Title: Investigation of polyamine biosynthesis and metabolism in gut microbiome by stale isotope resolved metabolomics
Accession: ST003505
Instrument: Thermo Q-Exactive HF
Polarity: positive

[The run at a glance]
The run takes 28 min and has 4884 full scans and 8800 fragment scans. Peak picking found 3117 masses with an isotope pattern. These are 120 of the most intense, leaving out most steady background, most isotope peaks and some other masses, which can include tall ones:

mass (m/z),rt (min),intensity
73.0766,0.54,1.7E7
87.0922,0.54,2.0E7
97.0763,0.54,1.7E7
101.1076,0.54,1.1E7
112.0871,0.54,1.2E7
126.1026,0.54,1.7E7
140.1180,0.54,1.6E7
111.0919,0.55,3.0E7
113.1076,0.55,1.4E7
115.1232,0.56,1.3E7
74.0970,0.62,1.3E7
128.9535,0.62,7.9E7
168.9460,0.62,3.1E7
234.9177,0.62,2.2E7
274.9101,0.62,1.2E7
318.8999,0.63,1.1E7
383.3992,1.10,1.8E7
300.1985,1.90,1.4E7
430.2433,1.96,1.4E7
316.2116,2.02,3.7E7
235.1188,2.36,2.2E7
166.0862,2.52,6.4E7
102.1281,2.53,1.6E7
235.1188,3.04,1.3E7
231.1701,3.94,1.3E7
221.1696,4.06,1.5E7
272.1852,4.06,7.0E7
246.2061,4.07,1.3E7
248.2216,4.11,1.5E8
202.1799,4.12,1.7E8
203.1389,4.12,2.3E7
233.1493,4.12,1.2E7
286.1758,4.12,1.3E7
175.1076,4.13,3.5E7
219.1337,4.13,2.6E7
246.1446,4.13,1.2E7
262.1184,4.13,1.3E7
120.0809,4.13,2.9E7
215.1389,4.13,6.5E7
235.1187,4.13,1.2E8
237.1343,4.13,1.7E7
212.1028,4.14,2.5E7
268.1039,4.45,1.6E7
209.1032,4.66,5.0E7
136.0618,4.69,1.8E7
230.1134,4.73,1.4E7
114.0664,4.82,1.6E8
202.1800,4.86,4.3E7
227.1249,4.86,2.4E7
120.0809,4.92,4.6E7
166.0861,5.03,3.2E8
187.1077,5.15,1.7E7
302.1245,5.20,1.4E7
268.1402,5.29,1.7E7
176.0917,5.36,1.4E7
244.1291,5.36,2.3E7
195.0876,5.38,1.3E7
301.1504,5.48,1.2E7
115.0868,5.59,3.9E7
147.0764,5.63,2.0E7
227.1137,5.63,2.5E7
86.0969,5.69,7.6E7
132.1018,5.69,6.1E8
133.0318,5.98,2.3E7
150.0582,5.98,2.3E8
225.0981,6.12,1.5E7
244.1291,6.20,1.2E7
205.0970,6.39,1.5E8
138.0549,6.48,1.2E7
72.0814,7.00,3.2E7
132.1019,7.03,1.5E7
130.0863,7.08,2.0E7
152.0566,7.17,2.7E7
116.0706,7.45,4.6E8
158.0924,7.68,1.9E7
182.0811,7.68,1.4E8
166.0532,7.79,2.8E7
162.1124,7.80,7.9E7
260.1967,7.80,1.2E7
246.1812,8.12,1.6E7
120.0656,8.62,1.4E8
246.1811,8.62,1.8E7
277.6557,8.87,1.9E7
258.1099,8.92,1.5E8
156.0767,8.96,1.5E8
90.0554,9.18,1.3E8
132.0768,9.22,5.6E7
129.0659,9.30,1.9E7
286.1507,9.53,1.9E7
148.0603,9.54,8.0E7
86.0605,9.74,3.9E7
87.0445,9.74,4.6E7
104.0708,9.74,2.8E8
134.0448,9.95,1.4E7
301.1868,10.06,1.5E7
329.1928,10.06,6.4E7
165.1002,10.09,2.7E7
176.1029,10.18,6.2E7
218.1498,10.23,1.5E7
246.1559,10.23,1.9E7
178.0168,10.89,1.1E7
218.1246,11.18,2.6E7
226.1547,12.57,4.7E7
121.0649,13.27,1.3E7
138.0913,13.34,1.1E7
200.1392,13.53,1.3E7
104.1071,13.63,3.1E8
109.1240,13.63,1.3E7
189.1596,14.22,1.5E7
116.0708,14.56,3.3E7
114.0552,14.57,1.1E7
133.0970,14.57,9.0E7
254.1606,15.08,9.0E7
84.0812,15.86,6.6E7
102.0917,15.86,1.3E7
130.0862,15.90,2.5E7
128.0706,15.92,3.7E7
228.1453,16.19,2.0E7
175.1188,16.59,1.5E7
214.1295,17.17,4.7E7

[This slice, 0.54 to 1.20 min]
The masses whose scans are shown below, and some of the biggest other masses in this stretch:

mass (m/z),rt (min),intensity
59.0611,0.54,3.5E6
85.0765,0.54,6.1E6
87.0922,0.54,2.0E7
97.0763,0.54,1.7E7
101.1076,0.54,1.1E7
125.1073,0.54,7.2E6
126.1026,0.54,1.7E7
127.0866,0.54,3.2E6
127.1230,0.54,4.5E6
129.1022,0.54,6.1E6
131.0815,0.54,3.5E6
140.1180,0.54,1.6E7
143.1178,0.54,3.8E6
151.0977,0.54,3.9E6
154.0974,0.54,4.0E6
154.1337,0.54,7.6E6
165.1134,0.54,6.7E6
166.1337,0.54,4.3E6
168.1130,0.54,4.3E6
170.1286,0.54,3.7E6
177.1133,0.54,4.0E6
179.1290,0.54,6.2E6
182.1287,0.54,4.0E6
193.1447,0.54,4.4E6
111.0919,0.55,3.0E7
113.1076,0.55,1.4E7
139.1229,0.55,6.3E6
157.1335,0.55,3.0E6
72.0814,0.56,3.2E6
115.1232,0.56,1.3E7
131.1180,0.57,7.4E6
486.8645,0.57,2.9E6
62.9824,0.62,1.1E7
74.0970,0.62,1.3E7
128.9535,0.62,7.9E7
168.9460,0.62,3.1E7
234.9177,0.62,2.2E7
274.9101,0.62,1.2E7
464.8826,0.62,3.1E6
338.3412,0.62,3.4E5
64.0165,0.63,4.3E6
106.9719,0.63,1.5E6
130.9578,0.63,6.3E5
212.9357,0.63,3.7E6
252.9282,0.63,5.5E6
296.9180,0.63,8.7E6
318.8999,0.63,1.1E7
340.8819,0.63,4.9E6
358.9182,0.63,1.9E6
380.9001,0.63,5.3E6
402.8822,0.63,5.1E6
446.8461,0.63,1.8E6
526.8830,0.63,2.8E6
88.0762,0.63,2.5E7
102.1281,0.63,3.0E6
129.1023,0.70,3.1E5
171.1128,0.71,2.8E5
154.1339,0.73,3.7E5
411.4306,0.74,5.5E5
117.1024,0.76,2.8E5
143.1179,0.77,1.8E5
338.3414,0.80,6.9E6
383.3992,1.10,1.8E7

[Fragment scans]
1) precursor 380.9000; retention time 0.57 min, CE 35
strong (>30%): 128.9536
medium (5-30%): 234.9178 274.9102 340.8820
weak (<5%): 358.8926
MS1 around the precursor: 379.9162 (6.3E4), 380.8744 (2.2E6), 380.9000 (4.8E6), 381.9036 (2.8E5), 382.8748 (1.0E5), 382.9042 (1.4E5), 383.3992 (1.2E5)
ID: Reads as inorganic or metal-containing ion. Estimated probability 0.80.

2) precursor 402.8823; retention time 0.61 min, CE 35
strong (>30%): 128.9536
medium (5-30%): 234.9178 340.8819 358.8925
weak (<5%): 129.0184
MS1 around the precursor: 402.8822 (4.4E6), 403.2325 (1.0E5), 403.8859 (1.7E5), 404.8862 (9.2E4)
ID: Reads as inorganic or metal-containing ion. Estimated probability 0.80.

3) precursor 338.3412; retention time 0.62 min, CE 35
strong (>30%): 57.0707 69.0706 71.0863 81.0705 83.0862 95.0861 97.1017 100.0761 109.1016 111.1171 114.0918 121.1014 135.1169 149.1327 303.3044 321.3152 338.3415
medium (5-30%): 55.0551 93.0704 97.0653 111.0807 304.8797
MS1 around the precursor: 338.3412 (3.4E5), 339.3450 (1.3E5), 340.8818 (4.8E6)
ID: Ion C22H44NO+, likely [M+H]+ of C22H43NO; structure open. Estimated probability 0.94. Class: Fatty Acyls.
Peak assignments:
- 338.3415: C22H44NO+ precursor
- 321.3152: C22H41O+ loss of NH3
- 303.3044: C22H39+ loss of H2O + NH3
- 149.1327: C11H17+
- 135.1169: C10H15+
- 121.1014: C9H13+
- 114.0918: C6H12NO+
- 111.1171: C8H15+
- 111.0807: C7H11O+
- 109.1016: C8H13+
- 100.0761: C5H10NO+
- 97.1017: C7H13+
- 97.0653: C6H9O+
- 95.0861: C7H11+
- 93.0704: C7H9+
- 83.0862: C6H11+
- 81.0705: C6H9+
- 71.0863: C5H11+
- 69.0706: C5H9+
- 57.0707: C4H9+
- 55.0551: C4H7+

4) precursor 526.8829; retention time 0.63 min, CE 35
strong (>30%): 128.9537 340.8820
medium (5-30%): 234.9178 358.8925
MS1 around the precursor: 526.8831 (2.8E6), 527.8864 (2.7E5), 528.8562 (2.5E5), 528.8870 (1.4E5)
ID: Reads as inorganic or metal-containing ion. Estimated probability 0.80.

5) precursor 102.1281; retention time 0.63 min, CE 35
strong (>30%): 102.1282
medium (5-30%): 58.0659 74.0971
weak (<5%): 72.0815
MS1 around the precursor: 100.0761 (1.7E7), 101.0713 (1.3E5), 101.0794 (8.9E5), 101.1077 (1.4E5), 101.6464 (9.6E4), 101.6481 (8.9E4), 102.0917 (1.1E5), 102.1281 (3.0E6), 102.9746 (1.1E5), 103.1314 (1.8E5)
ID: Tentatively Triethylamine, CCN(CC)CC (C6H15N, [M+H]+). Estimated probability 0.55. Class: Organonitrogen compounds.
Chance of each structure for C6H15N [M+H]+:
- Triethylamine, CCN(CC)CC, p=0.55
- none of these, p=0.45
Peak assignments:
- 102.1282: C6H16N+ precursor
- 74.0971: C4H12N+ loss of C2H4
- 72.0815: C4H10N+ loss of C2H6
- 58.0659: C3H8N+ loss of C3H8

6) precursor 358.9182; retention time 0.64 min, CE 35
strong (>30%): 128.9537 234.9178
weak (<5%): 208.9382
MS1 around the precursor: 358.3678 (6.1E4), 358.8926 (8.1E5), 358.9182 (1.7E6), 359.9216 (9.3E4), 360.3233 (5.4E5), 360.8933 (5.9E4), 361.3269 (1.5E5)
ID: Reads as inorganic or metal-containing ion. Estimated probability 0.80.

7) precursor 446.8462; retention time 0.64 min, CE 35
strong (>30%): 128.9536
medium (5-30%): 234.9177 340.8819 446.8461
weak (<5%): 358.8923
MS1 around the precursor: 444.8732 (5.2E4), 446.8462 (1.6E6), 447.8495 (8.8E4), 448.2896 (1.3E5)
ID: Reads as inorganic or metal-containing ion. Estimated probability 0.80.

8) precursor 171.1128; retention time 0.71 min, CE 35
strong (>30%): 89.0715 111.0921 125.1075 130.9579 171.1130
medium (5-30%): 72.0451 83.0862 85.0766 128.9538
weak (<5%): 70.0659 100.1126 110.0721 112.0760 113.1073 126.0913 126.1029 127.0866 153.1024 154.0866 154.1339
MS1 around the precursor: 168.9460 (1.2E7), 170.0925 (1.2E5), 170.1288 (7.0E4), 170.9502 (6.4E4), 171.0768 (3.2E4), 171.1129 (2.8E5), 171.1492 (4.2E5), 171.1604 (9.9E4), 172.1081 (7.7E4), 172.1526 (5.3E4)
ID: Ion C8H15N2O2+, likely [M+H]+ of C8H14N2O2; structure open. Estimated probability 0.79. The spectrum may be mixed.
Chance of each structure for C8H14N2O2 [M+H]+:
- CC(C)=CC(=O)NCCC(N)=O (in silico), p=0.18
- 1,4-diazecane-2,3-dione, O=C1NCCCCCCNC1=O, p=0.04
- none of these, p=0.78
Peak assignments:
- 171.1130: C8H15N2O2+ precursor
- 154.0866: C8H12NO2+ loss of NH3
- 153.1024: C8H13N2O+ loss of H2O
- 127.0866: C6H11N2O+ loss of C2H4O
- 126.0913: C7H12NO+ loss of CH3NO
- 125.1075: C7H13N2+ loss of CH2O2
- 113.1073: C6H13N2+ loss of C2H2O2
- 112.0760: C6H10NO+ loss of C2H5NO
- 111.0921: C6H11N2+ loss of C2H4O2
- 100.1126: C6H14N+ loss of C2HNO2
- 89.0715: C3H9N2O+ loss of C5H6O
- 85.0766: C4H9N2+ loss of C4H6O2
- 83.0862: C6H11+ loss of C2H4N2O2
- 72.0451: C3H6NO+ loss of C5H9NO
- 70.0659: C4H8N+ loss of C4H7NO2

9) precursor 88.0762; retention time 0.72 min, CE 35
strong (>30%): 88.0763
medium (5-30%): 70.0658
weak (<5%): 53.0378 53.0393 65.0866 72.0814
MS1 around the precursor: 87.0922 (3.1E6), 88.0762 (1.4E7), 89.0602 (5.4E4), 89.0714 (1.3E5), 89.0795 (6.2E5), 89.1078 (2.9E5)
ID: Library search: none. No confident formula. Mass differences fit H2O to 70.0658. Small ions: 72.0814 C4H10N+, 70.0658 C4H8N+. Often a marker: 70.0658 (proline immonium); isomers are possible.

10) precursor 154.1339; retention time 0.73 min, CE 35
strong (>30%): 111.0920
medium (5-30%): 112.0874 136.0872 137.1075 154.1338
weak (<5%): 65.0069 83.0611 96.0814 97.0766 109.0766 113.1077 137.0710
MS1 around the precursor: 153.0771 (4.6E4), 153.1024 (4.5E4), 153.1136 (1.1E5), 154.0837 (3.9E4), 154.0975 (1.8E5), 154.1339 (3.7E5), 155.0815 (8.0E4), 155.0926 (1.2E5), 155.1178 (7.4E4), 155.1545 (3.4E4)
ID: Composition C8H16N3+; not identified further. Estimated probability 1.00.
Peak assignments:
- 154.1338: C8H16N3+ precursor
- 137.1075: C8H13N2+ loss of NH3
- 112.0874: C5H10N3+ loss of C3H6
- 111.0920: C6H11N2+ loss of C2H5N

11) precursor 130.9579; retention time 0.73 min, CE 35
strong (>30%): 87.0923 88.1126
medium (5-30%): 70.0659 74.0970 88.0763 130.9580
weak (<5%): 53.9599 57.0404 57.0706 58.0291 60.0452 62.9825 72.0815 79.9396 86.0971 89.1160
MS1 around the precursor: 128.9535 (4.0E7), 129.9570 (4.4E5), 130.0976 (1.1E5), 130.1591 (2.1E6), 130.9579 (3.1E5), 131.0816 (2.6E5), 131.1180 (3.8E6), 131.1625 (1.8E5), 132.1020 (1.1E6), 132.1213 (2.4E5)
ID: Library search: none. No confident formula. The spectrum may be mixed.

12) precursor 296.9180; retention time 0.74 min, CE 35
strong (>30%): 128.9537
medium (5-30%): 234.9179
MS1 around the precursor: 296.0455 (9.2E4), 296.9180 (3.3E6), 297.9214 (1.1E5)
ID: Reads as inorganic or metal-containing ion. This scan alone may not settle the call. Estimated probability 0.78.

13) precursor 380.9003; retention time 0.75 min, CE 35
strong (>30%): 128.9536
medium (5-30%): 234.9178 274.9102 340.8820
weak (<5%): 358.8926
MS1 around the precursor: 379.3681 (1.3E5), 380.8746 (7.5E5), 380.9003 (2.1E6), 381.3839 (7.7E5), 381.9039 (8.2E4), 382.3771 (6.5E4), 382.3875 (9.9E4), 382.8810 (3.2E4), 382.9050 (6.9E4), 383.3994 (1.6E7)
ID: Reads as inorganic or metal-containing ion. Estimated probability 0.80.

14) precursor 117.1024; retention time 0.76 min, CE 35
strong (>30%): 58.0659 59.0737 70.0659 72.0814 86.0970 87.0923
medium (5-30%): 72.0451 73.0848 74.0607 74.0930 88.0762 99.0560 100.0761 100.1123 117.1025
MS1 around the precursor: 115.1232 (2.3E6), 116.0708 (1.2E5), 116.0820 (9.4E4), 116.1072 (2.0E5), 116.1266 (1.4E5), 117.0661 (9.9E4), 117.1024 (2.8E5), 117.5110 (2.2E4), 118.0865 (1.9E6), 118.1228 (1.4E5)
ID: Best ion formula, uncertain: C5H13N2O+. Estimated probability 0.83.
Chance of each structure for C5H12N2O [M+H]+:
- N-monoacetylalkane-alpha,omega-diamine, CC(=O)NCCCN, p=0.09
- 2-(3-aminopropylamino)acetaldehyde, NCCCNCC=O, p=0.05
- none of these, p=0.86
Peak assignments:
- 117.1025: C5H13N2O+ precursor
- 100.0761: C5H10NO+ loss of NH3
- 88.0762: C4H10NO+ loss of CH3N
- 87.0923: C4H11N2+ loss of CH2O
- 74.0607: C3H8NO+ loss of C2H5N
- 72.0814: C4H10N+ loss of CH3NO
- 72.0451: C3H6NO+ loss of C2H7N
- 70.0659: C4H8N+ loss of CH5NO
- 58.0659: C3H8N+ loss of C2H5NO

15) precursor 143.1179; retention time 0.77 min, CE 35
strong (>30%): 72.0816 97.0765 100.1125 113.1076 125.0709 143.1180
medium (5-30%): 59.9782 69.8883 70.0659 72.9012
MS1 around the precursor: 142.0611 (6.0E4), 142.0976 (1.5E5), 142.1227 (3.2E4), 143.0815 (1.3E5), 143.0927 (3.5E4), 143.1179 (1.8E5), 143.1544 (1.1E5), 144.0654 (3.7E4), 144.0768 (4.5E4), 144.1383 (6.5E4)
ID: Composition C7H15N2O+; not identified further. Estimated probability 0.93.
Peak assignments:
- 143.1180: C7H15N2O+ precursor
- 113.1076: C6H13N2+ loss of CH2O
- 100.1125: C6H14N+ loss of HNCO
- 97.0765: C5H9N2+ loss of C2H6O
- 72.0816: C4H10N+ loss of C3H5NO
- 70.0659: C4H8N+ loss of C3H7NO

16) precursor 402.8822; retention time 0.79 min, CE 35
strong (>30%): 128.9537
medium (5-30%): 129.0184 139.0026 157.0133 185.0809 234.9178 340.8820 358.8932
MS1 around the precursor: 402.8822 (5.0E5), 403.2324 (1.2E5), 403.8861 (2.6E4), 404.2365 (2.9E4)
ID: Reads as inorganic or metal-containing ion. Estimated probability 0.80.

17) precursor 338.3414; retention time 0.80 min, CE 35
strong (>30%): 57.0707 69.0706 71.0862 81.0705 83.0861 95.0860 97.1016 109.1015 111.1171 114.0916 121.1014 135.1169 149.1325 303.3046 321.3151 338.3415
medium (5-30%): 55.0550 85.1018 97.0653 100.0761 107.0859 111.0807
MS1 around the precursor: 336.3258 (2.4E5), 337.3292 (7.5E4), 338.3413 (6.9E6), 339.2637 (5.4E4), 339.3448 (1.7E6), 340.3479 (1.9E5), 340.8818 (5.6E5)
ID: Composition C22H44NO+; not identified further. Estimated probability 1.00. Class: Fatty Acyls.
Peak assignments:
- 338.3415: C22H44NO+ precursor
- 321.3151: C22H41O+ loss of NH3
- 303.3046: C22H39+ loss of H2O + NH3
- 149.1325: C11H17+
- 135.1169: C10H15+
- 121.1014: C9H13+
- 114.0916: C6H12NO+
- 111.1171: C8H15+
- 111.0807: C7H11O+
- 109.1015: C8H13+
- 107.0859: C8H11+
- 100.0761: C5H10NO+
- 97.1016: C7H13+
- 97.0653: C6H9O+
- 95.0860: C7H11+
- 85.1018: C6H13+
- 83.0861: C6H11+
- 81.0705: C6H9+
- 71.0862: C5H11+
- 69.0706: C5H9+
- 57.0707: C4H9+
- 55.0550: C4H7+

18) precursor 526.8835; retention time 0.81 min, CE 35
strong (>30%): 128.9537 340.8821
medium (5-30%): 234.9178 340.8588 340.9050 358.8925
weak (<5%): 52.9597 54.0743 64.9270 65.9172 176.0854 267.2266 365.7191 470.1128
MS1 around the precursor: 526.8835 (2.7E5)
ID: Reads as inorganic or metal-containing ion. Estimated probability 0.80.

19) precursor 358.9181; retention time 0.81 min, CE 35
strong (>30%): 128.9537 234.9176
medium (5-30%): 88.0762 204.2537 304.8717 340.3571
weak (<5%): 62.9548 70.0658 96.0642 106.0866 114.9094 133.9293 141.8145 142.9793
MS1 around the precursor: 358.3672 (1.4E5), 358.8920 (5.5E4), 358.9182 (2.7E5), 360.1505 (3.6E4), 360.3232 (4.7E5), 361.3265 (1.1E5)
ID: Reads as inorganic or metal-containing ion. Estimated probability 0.65.

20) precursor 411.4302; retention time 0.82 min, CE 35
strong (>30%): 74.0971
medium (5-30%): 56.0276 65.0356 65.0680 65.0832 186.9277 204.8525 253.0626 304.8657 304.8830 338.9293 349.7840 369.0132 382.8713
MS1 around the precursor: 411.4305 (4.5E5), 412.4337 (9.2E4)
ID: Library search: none. Ranked ion formulas (unconfirmed): C26H55N2O+ 0.10. Small ions: 74.0971 C4H12N+.

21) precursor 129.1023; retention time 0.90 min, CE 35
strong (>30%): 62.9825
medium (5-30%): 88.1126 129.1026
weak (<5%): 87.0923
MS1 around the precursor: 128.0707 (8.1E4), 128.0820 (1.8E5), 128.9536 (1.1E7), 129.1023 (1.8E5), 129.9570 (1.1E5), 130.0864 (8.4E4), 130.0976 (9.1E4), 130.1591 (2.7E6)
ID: Composition C6H13N2O+; not identified further. This scan alone may not settle the call. The spectrum may be mixed.

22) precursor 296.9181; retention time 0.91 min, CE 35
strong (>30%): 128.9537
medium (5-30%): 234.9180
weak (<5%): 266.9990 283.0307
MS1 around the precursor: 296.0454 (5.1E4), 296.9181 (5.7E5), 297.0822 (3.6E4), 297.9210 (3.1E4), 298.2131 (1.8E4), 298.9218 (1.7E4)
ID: Reads as inorganic or metal-containing ion. Estimated probability 0.80.

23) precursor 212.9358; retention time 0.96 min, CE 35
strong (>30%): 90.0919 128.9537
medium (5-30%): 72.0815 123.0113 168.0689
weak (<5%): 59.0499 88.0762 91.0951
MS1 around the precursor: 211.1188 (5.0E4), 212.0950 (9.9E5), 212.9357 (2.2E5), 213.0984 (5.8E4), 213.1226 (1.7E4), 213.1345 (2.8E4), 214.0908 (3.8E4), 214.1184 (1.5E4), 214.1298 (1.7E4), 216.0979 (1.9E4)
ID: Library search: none. No confident formula.

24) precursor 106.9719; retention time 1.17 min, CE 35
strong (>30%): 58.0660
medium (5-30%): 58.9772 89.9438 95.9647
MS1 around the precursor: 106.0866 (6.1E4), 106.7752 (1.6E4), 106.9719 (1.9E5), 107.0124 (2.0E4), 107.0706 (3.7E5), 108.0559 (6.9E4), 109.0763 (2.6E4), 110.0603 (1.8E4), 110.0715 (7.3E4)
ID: Reads as inorganic or metal-containing ion. Estimated probability 0.65. The spectrum may be mixed.

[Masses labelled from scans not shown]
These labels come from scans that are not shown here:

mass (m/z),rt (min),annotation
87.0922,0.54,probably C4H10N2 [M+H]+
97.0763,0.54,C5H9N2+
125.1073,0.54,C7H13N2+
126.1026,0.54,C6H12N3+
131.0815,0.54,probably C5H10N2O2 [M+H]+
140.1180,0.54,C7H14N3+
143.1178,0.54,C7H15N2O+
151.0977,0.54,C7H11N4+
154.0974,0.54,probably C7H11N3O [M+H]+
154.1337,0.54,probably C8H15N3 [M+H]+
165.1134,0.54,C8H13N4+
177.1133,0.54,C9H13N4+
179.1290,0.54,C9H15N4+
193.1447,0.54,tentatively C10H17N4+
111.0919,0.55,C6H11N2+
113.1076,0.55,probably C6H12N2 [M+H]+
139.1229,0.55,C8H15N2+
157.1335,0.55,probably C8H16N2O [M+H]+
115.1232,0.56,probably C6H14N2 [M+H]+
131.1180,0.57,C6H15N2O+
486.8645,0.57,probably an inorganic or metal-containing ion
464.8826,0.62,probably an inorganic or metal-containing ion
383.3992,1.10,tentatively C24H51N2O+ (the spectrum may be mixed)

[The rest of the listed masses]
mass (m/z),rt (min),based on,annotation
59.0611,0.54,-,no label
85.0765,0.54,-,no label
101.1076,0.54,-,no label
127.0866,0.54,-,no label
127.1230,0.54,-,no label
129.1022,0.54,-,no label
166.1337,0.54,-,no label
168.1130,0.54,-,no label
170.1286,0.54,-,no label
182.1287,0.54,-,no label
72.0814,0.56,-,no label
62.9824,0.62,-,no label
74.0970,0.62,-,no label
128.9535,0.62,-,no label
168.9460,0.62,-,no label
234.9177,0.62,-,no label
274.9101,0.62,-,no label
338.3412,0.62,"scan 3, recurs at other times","probably C22H43NO [M+H]+ (perhaps background, or a peak's tail)"
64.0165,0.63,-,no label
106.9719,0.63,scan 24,probably an inorganic or metal-containing ion
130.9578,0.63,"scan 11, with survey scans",probably an isotope peak of 128.9535
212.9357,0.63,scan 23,no label
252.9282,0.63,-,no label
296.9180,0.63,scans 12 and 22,probably an inorganic or metal-containing ion
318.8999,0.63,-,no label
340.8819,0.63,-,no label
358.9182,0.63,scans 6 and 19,probably an inorganic or metal-containing ion
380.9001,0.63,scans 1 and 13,probably an inorganic or metal-containing ion
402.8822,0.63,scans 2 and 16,probably an inorganic or metal-containing ion
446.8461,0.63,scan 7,probably an inorganic or metal-containing ion
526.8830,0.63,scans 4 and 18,probably an inorganic or metal-containing ion
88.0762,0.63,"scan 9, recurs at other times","no label (perhaps background, or a peak's tail)"
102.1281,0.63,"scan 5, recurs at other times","tentatively Triethylamine, C6H15N [M+H]+, usually a lab contaminant (perhaps background, or a peak's tail)"
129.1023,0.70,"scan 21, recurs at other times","probably C6H13N2O+ (the spectrum may be mixed) (perhaps background, or a peak's tail)"
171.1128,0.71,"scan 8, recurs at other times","probably C8H14N2O2 [M+H]+ (the spectrum may be mixed) (perhaps background, or a peak's tail)"
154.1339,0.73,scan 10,C8H16N3+
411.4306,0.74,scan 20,no label
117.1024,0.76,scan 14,tentatively C5H13N2O+
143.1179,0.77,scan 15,C7H15N2O+
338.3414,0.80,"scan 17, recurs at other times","C22H44NO+ (perhaps background, or a peak's tail)"